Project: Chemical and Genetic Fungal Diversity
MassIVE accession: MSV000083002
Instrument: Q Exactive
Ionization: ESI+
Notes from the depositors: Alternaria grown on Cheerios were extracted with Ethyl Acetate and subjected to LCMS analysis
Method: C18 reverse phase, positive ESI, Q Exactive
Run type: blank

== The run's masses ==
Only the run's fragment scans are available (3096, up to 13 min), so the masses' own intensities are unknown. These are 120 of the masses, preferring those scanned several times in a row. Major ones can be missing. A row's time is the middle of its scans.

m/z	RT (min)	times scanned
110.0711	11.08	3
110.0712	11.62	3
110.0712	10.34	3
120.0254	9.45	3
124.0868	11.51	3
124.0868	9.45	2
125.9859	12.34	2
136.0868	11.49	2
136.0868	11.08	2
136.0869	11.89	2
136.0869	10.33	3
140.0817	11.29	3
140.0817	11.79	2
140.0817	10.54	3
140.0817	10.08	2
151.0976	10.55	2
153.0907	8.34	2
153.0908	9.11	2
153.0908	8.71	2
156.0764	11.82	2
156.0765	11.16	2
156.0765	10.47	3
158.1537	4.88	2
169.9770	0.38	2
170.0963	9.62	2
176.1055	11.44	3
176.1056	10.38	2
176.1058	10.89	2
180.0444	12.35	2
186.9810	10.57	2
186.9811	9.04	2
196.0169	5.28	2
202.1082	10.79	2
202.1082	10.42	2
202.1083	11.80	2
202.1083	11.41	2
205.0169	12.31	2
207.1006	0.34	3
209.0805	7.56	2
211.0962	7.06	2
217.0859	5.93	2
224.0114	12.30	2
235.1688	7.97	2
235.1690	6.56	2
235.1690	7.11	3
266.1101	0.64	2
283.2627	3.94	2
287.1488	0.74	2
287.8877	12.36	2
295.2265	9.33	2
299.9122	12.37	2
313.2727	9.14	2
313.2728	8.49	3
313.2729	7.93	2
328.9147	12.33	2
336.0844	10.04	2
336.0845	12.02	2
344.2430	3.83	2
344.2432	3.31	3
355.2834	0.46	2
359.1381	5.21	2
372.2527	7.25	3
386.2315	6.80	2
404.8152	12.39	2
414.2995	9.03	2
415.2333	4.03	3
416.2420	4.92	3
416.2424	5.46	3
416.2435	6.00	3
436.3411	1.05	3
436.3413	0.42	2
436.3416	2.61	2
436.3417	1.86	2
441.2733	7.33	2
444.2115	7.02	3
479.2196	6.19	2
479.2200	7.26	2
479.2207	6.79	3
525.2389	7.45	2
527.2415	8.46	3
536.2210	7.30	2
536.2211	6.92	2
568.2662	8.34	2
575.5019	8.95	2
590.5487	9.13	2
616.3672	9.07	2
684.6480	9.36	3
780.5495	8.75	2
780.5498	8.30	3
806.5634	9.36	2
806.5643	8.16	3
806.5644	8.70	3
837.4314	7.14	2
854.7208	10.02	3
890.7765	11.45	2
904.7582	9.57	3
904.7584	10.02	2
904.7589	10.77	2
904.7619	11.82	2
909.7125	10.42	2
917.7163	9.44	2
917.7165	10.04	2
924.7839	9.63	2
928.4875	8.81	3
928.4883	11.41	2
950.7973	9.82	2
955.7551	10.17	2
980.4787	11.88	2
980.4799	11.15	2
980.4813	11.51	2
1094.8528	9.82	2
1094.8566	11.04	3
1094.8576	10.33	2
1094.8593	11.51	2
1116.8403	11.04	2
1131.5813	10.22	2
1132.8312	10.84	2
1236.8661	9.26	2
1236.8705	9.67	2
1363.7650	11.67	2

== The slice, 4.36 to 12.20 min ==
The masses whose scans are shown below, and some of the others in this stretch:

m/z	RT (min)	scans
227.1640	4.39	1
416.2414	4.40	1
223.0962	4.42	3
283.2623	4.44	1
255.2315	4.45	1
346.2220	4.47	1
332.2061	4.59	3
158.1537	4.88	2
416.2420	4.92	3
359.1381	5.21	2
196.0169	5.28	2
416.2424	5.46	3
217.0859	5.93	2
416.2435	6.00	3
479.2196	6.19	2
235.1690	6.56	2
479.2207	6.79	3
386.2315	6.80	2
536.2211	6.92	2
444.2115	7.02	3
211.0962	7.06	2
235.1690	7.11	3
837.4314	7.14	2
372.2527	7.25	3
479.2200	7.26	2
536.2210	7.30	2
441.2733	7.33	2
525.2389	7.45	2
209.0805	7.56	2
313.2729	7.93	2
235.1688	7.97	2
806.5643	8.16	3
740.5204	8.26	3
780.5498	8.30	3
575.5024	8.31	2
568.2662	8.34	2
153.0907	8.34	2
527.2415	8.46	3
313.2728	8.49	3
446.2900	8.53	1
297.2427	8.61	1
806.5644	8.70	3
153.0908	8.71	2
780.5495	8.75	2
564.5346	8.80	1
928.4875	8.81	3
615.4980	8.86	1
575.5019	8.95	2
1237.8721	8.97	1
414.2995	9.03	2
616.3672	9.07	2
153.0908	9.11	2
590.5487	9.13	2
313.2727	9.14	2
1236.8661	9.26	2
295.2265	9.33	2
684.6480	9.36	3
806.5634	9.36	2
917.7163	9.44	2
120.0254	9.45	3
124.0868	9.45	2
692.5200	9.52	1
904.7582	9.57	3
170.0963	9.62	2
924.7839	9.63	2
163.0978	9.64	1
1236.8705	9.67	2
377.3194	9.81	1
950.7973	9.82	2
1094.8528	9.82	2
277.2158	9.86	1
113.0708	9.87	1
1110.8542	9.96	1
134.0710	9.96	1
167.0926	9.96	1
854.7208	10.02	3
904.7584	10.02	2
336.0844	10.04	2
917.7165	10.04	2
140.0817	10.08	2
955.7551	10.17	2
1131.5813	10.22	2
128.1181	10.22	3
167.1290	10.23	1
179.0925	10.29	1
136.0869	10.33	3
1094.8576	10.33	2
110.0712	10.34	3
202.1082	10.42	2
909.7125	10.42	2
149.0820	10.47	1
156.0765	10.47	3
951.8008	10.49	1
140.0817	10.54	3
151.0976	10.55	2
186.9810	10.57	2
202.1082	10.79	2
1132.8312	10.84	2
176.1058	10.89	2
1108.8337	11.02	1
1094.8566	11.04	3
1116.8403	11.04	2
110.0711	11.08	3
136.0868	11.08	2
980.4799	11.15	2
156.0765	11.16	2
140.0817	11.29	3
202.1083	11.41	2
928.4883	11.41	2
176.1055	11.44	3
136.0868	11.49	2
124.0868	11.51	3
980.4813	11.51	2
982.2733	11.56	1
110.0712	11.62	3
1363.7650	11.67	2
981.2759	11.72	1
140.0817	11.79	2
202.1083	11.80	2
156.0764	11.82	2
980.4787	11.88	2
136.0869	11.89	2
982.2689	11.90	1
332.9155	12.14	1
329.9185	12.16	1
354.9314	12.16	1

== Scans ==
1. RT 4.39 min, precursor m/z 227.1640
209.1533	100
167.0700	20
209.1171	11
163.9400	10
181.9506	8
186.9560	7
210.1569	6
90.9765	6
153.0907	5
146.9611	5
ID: Likely formula C13H22O3 ([M+H]+, ion C13H23O3+).
Peak formulas, by exact mass: 153.0907: C9H13O2+ | 209.1533: C13H21O2+

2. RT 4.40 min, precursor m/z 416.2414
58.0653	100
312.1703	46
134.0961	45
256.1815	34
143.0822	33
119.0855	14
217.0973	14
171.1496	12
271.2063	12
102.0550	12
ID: The ion is C24H34NO5+. This scan alone may not settle the call.
Peak formulas, by exact mass: 58.0653: C3H8N+ | 102.0550: C4H8NO2+ | 119.0855: C9H11+ | 134.0961: C9H12N+ | 256.1815: C18H24O+•

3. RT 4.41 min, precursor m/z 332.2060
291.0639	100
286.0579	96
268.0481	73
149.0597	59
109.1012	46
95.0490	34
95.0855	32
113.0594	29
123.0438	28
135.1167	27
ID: Likely formula C16H26O6 ([M+NH4]+, ion C16H30NO6+). This scan alone may not settle the call.
Peak formulas, by exact mass: 95.0490: C6H7O+ | 95.0855: C7H11+ | 109.1012: C8H13+ | 113.0594: C6H9O2+ | 123.0438: C7H7O2+ | 135.1167: C10H15+ | 149.0597: C9H9O2+

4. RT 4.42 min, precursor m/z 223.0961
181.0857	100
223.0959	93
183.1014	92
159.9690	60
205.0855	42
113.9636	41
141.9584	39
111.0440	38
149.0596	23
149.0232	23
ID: Likely formula C12H14O4 ([M+H]+, ion C12H15O4+).
Peak formulas, by exact mass: 111.0440: C6H7O2+ | 149.0232: C8H5O3+ | 149.0596: C9H9O2+ | 181.0857: C10H13O3+ | 205.0855: C12H13O3+ | 223.0959: C12H15O4+ (precursor)

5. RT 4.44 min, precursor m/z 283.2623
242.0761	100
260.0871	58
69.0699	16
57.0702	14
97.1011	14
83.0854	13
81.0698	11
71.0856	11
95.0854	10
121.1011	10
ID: The ion is C18H35O2+. Much of the strong signal is not assigned to this ion.

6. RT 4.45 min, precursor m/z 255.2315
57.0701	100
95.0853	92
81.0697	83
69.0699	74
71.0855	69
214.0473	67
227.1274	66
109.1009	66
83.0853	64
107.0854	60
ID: Low-mass fragments fit 109.1009 C8H13+, 95.0853 C7H11+, 83.0853 C6H11+, 81.0697 C6H9+, 71.0855 C5H11+, 69.0699 C5H9+, 57.0701 C4H9+.

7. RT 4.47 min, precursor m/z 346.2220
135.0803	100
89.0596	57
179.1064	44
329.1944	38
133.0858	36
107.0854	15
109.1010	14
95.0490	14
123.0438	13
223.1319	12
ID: [M+NH4]+ of C17H28O6; a weak lead is Cc1ccc(OCCOCCOCCOCCOCCO)cc1 or something close to it.
Ranked candidates for C17H28O6 [M+NH4]+: Cc1ccc(OCCOCCOCCOCCOCCO)cc1 (0.33) | Cc1cccc(OCCOCCOCCOCCOCCO)c1 (in silico) (0.04) | Cc1ccccc1OCCOCCOCCOCCOCCO (in silico) (0.03) | other (0.60)
Peak formulas, by exact mass: 89.0596: C4H9O2+ | 95.0490: C6H7O+ | 107.0854: C8H11+ | 109.1010: C8H13+ | 123.0438: C7H7O2+ | 133.0858: C6H13O3+ | 135.0803: C9H11O+ | 179.1064: C11H15O2+ | 329.1944: C17H29O6+

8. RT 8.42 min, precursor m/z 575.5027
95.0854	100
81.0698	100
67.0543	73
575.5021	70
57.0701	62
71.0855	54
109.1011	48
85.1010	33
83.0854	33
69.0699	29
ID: The ion is C37H67O4+. Likely class: Glycerolipids.
Peak formulas, by exact mass: 57.0701: C4H9+ | 67.0543: C5H7+ | 69.0699: C5H9+ | 71.0855: C5H11+ | 81.0698: C6H9+ | 83.0854: C6H11+ | 85.1010: C6H13+ | 95.0854: C7H11+ | 109.1011: C8H13+ | 575.5021: C37H67O4+ (precursor)

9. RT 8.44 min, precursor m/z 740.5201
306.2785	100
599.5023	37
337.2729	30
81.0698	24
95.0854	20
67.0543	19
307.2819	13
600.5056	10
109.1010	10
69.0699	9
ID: Fragments are those of a phosphatidylethanolamine. Mass fits PE 36:4, C41H74NO8P, as [M+H]+. Sum composition; the individual chains are not resolved.
Peak formulas, by exact mass: 67.0543: C5H7+ | 69.0699: C5H9+ | 81.0698: C6H9+ | 95.0854: C7H11+ | 109.1010: C8H13+ | 306.2785: C20H36NO+ | 337.2729: C21H37O3+ | 599.5023: C39H67O4+

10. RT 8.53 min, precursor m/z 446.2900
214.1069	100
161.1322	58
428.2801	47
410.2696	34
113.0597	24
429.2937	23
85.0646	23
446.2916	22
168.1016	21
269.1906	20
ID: Likely formula C26H39NO5 ([M+H]+, ion C26H40NO5+).
Peak formulas, by exact mass: 85.0646: C5H9O+ | 113.0597: C6H9O2+ | 161.1322: C12H17+ | 168.1016: C9H14NO2+ | 214.1069: C10H16NO4+ | 410.2696: C26H36NO3+ | 428.2801: C26H38NO4+ | 446.2916: C26H40NO5+ (precursor)

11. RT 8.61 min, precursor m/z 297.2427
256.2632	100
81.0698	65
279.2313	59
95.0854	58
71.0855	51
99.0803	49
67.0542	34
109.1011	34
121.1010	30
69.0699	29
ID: The ion is C18H33O3+.
Peak formulas, by exact mass: 67.0542: C5H7+ | 69.0699: C5H9+ | 71.0855: C5H11+ | 81.0698: C6H9+ | 95.0854: C7H11+ | 99.0803: C6H11O+ | 109.1011: C8H13+ | 121.1010: C9H13+ | 279.2313: C18H31O2+

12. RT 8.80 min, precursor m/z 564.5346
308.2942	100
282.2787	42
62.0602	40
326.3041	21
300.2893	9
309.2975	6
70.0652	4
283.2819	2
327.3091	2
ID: Likely formula C36H69NO3 ([M+H]+, ion C36H70NO3+). Likely class: Fatty Acyls.
Ranked candidates for C36H69NO3 [M+H]+: N-hexadecanoyl-N-(2-hydroxyethyl)octadec-9-enamide, CCCCCCCCC=CCCCCCCCC(=O)N(CCO)C(=O)CCCCCCCCCCCCCCC (0.19) | CCCCCCCCC=CCCCCCCCC(=O)NCCOC(=O)CCCCCCCCCCCCCCC (in silico) (0.10) | CCCCCCCCC=CCCCCCCCC(=O)OCCNC(=O)CCCCCCCCCCCCCCC (in silico) (0.07) | other (0.64)
Peak formulas, by exact mass: 62.0602: C2H8NO+ | 70.0652: C4H8N+ | 282.2787: C18H36NO+ | 300.2893: C18H38NO2+ | 308.2942: C20H38NO+ | 326.3041: C20H40NO2+

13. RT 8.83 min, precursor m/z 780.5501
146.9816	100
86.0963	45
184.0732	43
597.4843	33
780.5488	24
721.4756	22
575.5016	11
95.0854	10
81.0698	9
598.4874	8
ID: Likely formula C42H80NO8P ([M+Na]+, ion C42H80NNaO8P+). Likely class: Glycerophospholipids.
Peak formulas, by exact mass: 81.0698: C6H9+ | 86.0963: C5H12N+ | 95.0854: C7H11+ | 146.9816: C2H5NaO4P+ | 721.4756: C39H71NaO8P+ | 780.5488: C42H80NNaO8P+ (precursor)

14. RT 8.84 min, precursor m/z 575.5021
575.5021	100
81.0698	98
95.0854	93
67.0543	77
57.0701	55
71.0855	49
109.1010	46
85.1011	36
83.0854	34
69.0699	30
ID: Likely formula C37H68O5 ([M+H-H2O]+, ion C37H67O4+). Likely class: Glycerolipids.
Peak formulas, by exact mass: 57.0701: C4H9+ | 67.0543: C5H7+ | 69.0699: C5H9+ | 71.0855: C5H11+ | 81.0698: C6H9+ | 83.0854: C6H11+ | 85.1011: C6H13+ | 95.0854: C7H11+ | 109.1010: C8H13+ | 575.5021: C37H67O4+ (precursor)

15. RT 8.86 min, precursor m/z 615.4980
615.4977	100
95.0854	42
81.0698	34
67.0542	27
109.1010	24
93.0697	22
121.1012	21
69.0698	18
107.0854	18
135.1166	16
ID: Likely formula C39H66O5 ([M+H]+, ion C39H67O5+). Likely class: Glycerolipids.
Peak formulas, by exact mass: 67.0542: C5H7+ | 69.0698: C5H9+ | 81.0698: C6H9+ | 93.0697: C7H9+ | 95.0854: C7H11+ | 107.0854: C8H11+ | 109.1010: C8H13+ | 121.1012: C9H13+ | 135.1166: C10H15+ | 615.4977: C39H67O5+ (precursor)

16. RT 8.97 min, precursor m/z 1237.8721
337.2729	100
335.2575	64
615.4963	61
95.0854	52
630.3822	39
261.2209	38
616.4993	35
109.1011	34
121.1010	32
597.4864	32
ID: Low-mass fragments fit 121.1010 C9H13+, 109.1011 C8H13+, 95.0854 C7H11+.

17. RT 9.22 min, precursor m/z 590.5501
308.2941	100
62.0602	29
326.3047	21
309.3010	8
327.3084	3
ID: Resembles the [M+H-H2O]+ spectrum of Cer 36:2;O2 (m/z 546.5245); the precursor differs by +C2H4O. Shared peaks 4, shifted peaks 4. Ion formula C38H72NO3+. The scaffold is a hypothesis.
Peak formulas, by exact mass: 308.2941: C20H38NO+ | 326.3047: C20H40NO2+

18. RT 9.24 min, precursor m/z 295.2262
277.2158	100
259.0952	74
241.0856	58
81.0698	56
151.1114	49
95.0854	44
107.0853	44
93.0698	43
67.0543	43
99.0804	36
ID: Likely formula C18H30O3 ([M+H]+, ion C18H31O3+).
Peak formulas, by exact mass: 67.0543: C5H7+ | 81.0698: C6H9+ | 93.0698: C7H9+ | 95.0854: C7H11+ | 99.0804: C6H11O+ | 107.0853: C8H11+ | 151.1114: C10H15O+ | 277.2158: C18H29O2+

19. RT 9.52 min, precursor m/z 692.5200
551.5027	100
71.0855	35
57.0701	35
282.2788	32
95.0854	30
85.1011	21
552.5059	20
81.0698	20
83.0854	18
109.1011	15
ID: [M+H]+ of PE 32:0, C37H74NO8P (rule-based lipid annotation).
Peak formulas, by exact mass: 57.0701: C4H9+ | 71.0855: C5H11+ | 81.0698: C6H9+ | 83.0854: C6H11+ | 85.1011: C6H13+ | 95.0854: C7H11+ | 109.1011: C8H13+ | 282.2788: C18H36NO+ | 551.5027: C35H67O4+

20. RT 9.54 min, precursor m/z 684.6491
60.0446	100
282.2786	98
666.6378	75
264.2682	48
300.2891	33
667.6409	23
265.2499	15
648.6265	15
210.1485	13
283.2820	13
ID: The ion is C42H86NO5+. Likely class: Sphingolipids.
Peak formulas, by exact mass: 60.0446: C2H6NO+ | 210.1485: C12H20NO2+ | 264.2682: C18H34N+ | 282.2786: C18H36NO+ | 300.2891: C18H38NO2+ | 648.6265: C42H82NO3+ | 666.6378: C42H84NO4+

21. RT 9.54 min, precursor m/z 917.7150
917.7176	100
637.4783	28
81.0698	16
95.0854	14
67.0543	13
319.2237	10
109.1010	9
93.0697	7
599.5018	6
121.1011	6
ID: Likely formula C57H98O7 ([M+Na]+, ion C57H98NaO7+).
Peak formulas, by exact mass: 67.0543: C5H7+ | 81.0698: C6H9+ | 93.0697: C7H9+ | 95.0854: C7H11+ | 109.1010: C8H13+ | 121.1011: C9H13+ | 319.2237: C18H32NaO3+ | 637.4783: C39H66NaO5+ | 917.7176: C57H98NaO7+ (precursor)

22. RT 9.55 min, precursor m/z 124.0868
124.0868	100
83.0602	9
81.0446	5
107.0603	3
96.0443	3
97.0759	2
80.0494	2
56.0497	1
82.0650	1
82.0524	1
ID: The ion is C6H10N3+. Likely class: Diazines.
Peak formulas, by exact mass: 56.0497: C3H6N+ | 80.0494: C5H6N+ | 81.0446: C4H5N2+ | 82.0650: C5H8N+ | 83.0602: C4H7N2+ | 97.0759: C5H9N2+ | 107.0603: C6H7N2+ | 124.0868: C6H10N3+ (precursor)

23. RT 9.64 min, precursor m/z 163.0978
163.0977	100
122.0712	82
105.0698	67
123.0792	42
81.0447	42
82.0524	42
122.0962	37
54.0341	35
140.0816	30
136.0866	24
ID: The ion is C8H11N4+.
Peak formulas, by exact mass: 54.0341: C3H4N+ | 81.0447: C4H5N2+ | 122.0712: C6H8N3+ | 123.0792: C6H9N3+• | 136.0866: C7H10N3+ | 163.0977: C8H11N4+ (precursor)

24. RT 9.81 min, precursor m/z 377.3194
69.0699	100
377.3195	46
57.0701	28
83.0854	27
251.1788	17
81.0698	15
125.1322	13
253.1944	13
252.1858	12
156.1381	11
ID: The ion is C28H41+. Likely class: Steroids and steroid derivatives.
Peak formulas, by exact mass: 57.0701: C4H9+ | 69.0699: C5H9+ | 81.0698: C6H9+ | 83.0854: C6H11+ | 125.1322: C9H17+ | 251.1788: C19H23+ | 253.1944: C19H25+ | 377.3195: C28H41+ (precursor)

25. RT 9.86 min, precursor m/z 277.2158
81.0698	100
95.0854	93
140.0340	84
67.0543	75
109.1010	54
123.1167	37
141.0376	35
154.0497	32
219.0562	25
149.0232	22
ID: The ion is C18H29O2+. Likely class: Fatty Acyls.
Peak formulas, by exact mass: 67.0543: C5H7+ | 81.0698: C6H9+ | 95.0854: C7H11+ | 109.1010: C8H13+ | 123.1167: C9H15+

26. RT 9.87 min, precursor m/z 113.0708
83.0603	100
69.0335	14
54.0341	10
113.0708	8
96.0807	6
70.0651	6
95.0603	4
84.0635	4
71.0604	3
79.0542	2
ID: The ion is C5H9N2O+.
Peak formulas, by exact mass: 54.0341: C3H4N+ | 69.0335: C4H5O+ | 70.0651: C4H8N+ | 83.0603: C4H7N2+ | 95.0603: C5H7N2+ | 113.0708: C5H9N2O+ (precursor)

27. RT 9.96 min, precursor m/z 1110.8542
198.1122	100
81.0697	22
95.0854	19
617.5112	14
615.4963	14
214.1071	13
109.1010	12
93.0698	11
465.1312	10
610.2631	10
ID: Low-mass fragments fit 109.1010 C8H13+, 95.0854 C7H11+, 93.0698 C7H9+, 81.0697 C6H9+.

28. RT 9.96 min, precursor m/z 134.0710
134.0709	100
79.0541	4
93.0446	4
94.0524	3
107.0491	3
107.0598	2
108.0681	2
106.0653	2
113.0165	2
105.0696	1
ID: The ion is C7H8N3+.
Peak formulas, by exact mass: 79.0541: C6H7+ | 93.0446: C5H5N2+ | 94.0524: C5H6N2+• | 107.0598: C6H7N2+ | 108.0681: C6H8N2+• | 134.0709: C7H8N3+ (precursor)

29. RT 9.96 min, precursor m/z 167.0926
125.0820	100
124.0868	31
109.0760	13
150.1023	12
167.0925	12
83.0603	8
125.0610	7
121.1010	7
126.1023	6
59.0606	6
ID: Likely formula C7H10N4O ([M+H]+, ion C7H11N4O+). Likely class: Organonitrogen compounds.
Ranked candidates for C7H10N4O [M+H]+: CC(=O)Nc1nc(C)nc(C)n1 (in silico) (0.06) | CC(=O)Nc1nnc(C)c(C)n1 (in silico) (0.05) | N-[6-(methylamino)pyrimidin-4-yl]acetamide, CNc1cc(NC(C)=O)ncn1 (0.04) | other (0.85)
Peak formulas, by exact mass: 59.0606: C2H7N2+ | 83.0603: C4H7N2+ | 109.0760: C6H9N2+ | 124.0868: C6H10N3+ | 125.0820: C5H9N4+ | 167.0925: C7H11N4O+ (precursor)

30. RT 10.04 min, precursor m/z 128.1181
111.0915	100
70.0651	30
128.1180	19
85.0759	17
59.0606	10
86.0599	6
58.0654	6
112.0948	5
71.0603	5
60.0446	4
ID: The ion is C6H14N3+.
Ranked candidates for C6H13N3 [M+H]+: 2-(2-methyl-4,5-dihydroimidazol-1-yl)ethanamine, CC1=NCCN1CCN (0.10) | other (0.90)
Peak formulas, by exact mass: 58.0654: C3H8N+ | 59.0606: C2H7N2+ | 70.0651: C4H8N+ | 71.0603: C3H7N2+ | 85.0759: C4H9N2+ | 111.0915: C6H11N2+ | 128.1180: C6H14N3+ (precursor)

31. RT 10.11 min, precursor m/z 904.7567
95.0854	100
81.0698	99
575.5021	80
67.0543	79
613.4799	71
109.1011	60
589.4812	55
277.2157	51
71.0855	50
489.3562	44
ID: Ion formula probably C55H102NO8+.
Peak formulas, by exact mass: 67.0543: C5H7+ | 71.0855: C5H11+ | 81.0698: C6H9+ | 95.0854: C7H11+ | 109.1011: C8H13+ | 277.2157: C18H29O2+ | 489.3562: C30H49O5+ | 575.5021: C37H67O4+ | 589.4812: C37H65O5+

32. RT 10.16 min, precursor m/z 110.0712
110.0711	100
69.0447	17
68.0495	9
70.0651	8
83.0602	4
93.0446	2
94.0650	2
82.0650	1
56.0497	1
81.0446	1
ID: The ion is C5H8N3+.
Peak formulas, by exact mass: 56.0497: C3H6N+ | 68.0495: C4H6N+ | 69.0447: C3H5N2+ | 70.0651: C4H8N+ | 81.0446: C4H5N2+ | 83.0602: C4H7N2+ | 93.0446: C5H5N2+ | 110.0711: C5H8N3+ (precursor)

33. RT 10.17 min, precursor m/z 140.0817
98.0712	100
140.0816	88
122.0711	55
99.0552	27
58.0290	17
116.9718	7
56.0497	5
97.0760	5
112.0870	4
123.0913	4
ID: The ion is C6H10N3O+.
Peak formulas, by exact mass: 56.0497: C3H6N+ | 58.0290: C2H4NO+ | 97.0760: C5H9N2+ | 98.0712: C4H8N3+ | 99.0552: C4H7N2O+ | 112.0870: C5H10N3+ | 122.0711: C6H8N3+ | 140.0816: C6H10N3O+ (precursor)

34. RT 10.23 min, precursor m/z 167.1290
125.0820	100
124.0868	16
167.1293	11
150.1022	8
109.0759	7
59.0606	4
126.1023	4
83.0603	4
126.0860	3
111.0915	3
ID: The ion is C8H15N4+.
Peak formulas, by exact mass: 59.0606: C2H7N2+ | 109.0759: C6H9N2+ | 124.0868: C6H10N3+ | 125.0820: C5H9N4+ | 150.1022: C8H12N3+ | 167.1293: C8H15N4+ (precursor)

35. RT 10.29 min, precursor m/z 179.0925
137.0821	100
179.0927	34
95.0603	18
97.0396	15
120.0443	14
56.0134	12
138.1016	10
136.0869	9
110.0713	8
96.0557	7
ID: The ion is C8H11N4O+.
Peak formulas, by exact mass: 56.0134: C2H2NO+ | 95.0603: C5H7N2+ | 96.0557: C4H6N3+ | 97.0396: C4H5N2O+ | 110.0713: C5H8N3+ | 120.0443: C7H6NO+ | 136.0869: C7H10N3+ | 137.0821: C6H9N4+ | 179.0927: C8H11N4O+ (precursor)

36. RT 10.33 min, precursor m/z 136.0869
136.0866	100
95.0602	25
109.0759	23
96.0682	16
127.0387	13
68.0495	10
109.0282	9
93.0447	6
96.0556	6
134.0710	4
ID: The ion is C7H10N3+.
Peak formulas, by exact mass: 68.0495: C4H6N+ | 93.0447: C5H5N2+ | 95.0602: C5H7N2+ | 96.0556: C4H6N3+ | 109.0759: C6H9N2+ | 136.0866: C7H10N3+ (precursor)

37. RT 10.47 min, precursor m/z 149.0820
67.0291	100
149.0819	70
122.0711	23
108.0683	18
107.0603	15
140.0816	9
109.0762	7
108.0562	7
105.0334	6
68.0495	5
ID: The ion is C7H9N4+.
Peak formulas, by exact mass: 67.0291: C3H3N2+ | 68.0495: C4H6N+ | 107.0603: C6H7N2+ | 108.0562: C5H6N3+ | 108.0683: C6H8N2+• | 109.0762: C6H9N2+ | 122.0711: C6H8N3+ | 149.0819: C7H9N4+ (precursor)

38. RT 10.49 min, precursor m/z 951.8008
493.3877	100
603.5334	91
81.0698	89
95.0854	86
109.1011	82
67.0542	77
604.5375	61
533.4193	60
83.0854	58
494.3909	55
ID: Ion formula probably C57H108NO9+.

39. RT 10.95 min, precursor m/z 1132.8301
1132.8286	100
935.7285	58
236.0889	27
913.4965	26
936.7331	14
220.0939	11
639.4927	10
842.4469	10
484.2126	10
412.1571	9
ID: Not annotated.

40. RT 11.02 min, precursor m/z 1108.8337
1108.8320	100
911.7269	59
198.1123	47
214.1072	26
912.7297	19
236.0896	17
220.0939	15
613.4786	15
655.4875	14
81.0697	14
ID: Low-mass fragments fit 81.0697 C6H9+.

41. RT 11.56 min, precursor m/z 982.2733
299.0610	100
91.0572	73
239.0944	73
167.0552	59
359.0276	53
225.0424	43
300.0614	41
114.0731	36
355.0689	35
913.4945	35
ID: Likely siloxane background ion.

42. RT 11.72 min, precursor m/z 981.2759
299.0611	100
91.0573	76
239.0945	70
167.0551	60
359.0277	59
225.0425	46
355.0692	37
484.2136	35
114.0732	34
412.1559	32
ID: Likely siloxane background ion.

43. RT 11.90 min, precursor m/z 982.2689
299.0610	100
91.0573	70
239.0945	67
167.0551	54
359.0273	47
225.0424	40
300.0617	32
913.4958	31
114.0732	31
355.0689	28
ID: Likely siloxane background ion.

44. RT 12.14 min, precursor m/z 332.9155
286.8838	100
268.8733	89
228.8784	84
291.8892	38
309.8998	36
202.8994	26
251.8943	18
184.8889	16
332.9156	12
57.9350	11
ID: Likely inorganic or metal-containing ion.

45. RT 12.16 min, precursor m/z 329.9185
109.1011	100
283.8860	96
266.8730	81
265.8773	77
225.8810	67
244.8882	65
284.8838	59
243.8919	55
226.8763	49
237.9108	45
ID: Likely inorganic or metal-containing ion.

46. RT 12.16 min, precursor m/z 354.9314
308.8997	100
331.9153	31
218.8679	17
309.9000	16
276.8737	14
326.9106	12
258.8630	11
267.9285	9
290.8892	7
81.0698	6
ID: Likely inorganic or metal-containing ion.

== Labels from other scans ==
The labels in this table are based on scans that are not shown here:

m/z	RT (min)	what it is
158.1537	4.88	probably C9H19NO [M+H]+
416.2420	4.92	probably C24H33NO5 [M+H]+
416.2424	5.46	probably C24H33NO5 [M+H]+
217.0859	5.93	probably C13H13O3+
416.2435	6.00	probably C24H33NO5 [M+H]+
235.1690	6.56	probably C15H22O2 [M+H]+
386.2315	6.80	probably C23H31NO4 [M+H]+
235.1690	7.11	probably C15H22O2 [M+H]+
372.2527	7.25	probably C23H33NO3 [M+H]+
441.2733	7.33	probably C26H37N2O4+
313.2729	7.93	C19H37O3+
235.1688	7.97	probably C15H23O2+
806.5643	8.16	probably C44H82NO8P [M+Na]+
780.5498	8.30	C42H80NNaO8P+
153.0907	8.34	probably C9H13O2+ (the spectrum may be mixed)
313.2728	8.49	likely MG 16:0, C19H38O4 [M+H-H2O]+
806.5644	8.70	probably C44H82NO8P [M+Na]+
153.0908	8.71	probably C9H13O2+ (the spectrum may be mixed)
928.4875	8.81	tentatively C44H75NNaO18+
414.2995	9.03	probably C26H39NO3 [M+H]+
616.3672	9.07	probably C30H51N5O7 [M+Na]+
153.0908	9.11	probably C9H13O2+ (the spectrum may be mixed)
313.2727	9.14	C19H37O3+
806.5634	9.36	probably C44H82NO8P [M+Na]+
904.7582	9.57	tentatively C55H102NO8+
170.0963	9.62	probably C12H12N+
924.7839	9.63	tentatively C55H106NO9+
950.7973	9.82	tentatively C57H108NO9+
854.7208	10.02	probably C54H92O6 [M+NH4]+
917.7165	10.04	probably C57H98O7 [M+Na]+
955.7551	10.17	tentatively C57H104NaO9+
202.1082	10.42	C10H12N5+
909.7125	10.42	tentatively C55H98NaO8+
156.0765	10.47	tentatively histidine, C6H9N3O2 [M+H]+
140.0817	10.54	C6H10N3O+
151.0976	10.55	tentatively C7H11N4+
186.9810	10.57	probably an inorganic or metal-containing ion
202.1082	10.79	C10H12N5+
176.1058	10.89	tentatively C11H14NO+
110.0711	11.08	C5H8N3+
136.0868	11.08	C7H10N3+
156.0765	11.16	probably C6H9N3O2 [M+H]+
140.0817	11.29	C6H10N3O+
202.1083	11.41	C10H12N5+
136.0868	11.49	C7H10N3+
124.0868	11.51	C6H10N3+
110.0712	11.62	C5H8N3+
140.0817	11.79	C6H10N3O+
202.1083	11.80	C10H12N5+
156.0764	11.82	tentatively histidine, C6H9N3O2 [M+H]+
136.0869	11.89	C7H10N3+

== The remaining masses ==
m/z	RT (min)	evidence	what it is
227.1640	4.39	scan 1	probably C13H22O3 [M+H]+
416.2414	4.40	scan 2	probably C24H34NO5+
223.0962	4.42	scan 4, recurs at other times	probably C12H14O4 [M+H]+ (perhaps background, or a peak's tail)
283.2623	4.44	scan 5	probably C18H35O2+ (the spectrum may be mixed)
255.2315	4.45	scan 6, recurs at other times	unassigned (perhaps background, or a peak's tail)
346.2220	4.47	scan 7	tentatively Cc1ccc(OCCOCCOCCOCCOCCO)cc1 or an isomer, C17H28O6 [M+NH4]+, usually a lab contaminant
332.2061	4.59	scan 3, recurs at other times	probably C16H26O6 [M+NH4]+ (perhaps background, or a peak's tail)
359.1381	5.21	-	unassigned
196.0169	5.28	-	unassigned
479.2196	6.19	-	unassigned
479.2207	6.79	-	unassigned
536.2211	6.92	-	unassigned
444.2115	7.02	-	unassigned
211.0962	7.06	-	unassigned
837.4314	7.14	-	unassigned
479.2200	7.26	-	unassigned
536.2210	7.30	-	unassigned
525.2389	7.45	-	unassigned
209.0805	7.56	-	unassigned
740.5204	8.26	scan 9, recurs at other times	PE 36:4, C41H74NO8P [M+H]+ (perhaps background, or a peak's tail)
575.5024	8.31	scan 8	C37H67O4+
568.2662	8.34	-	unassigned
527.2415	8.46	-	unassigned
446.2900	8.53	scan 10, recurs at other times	probably C26H39NO5 [M+H]+ (perhaps background, or a peak's tail)
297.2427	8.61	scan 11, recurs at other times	C18H33O3+ (perhaps background, or a peak's tail)
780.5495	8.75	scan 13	probably C42H80NO8P [M+Na]+
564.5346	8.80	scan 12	probably C36H69NO3 [M+H]+
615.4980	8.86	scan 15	probably C39H66O5 [M+H]+
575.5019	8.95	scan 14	probably C37H68O5 [M+H-H2O]+
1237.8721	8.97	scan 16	unassigned
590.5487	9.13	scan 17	C38H72NO3+
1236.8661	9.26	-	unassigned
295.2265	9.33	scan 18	probably C18H30O3 [M+H]+
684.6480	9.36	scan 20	C42H86NO5+
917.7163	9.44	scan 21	probably C57H98O7 [M+Na]+
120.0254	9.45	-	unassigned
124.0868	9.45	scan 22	C6H10N3+
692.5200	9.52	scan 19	PE 32:0, C37H74NO8P [M+H]+
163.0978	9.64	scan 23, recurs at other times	C8H11N4+ (perhaps background, or a peak's tail)
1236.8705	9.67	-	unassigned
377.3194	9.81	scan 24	C28H41+
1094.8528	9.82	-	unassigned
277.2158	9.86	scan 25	C18H29O2+
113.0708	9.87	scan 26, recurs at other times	C5H9N2O+ (perhaps background, or a peak's tail)
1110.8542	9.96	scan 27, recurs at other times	unassigned (perhaps background, or a peak's tail)
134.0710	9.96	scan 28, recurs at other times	C7H8N3+ (perhaps background, or a peak's tail)
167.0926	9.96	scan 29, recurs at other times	probably C7H10N4O [M+H]+ (perhaps background, or a peak's tail)
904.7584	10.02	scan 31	tentatively C55H102NO8+
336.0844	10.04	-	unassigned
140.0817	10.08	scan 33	C6H10N3O+
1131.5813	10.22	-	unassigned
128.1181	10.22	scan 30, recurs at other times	C6H14N3+ (perhaps background, or a peak's tail)
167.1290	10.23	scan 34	C8H15N4+
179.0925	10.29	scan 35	C8H11N4O+
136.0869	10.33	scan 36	C7H10N3+
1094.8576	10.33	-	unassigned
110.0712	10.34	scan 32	C5H8N3+
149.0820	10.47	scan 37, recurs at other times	C7H9N4+ (perhaps background, or a peak's tail)
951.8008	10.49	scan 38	perhaps an isotope peak of C57H108NO9+
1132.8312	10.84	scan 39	unassigned
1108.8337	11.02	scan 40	unassigned
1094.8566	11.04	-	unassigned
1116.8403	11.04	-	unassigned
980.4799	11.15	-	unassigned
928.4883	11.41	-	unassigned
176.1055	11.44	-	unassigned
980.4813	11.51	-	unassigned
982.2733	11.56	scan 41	probably a siloxane background ion
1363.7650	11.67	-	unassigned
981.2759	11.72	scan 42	probably a siloxane background ion
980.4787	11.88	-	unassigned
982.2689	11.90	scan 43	probably a siloxane background ion
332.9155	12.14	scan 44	probably an inorganic or metal-containing ion
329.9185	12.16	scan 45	probably an inorganic or metal-containing ion
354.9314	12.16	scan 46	probably an inorganic or metal-containing ion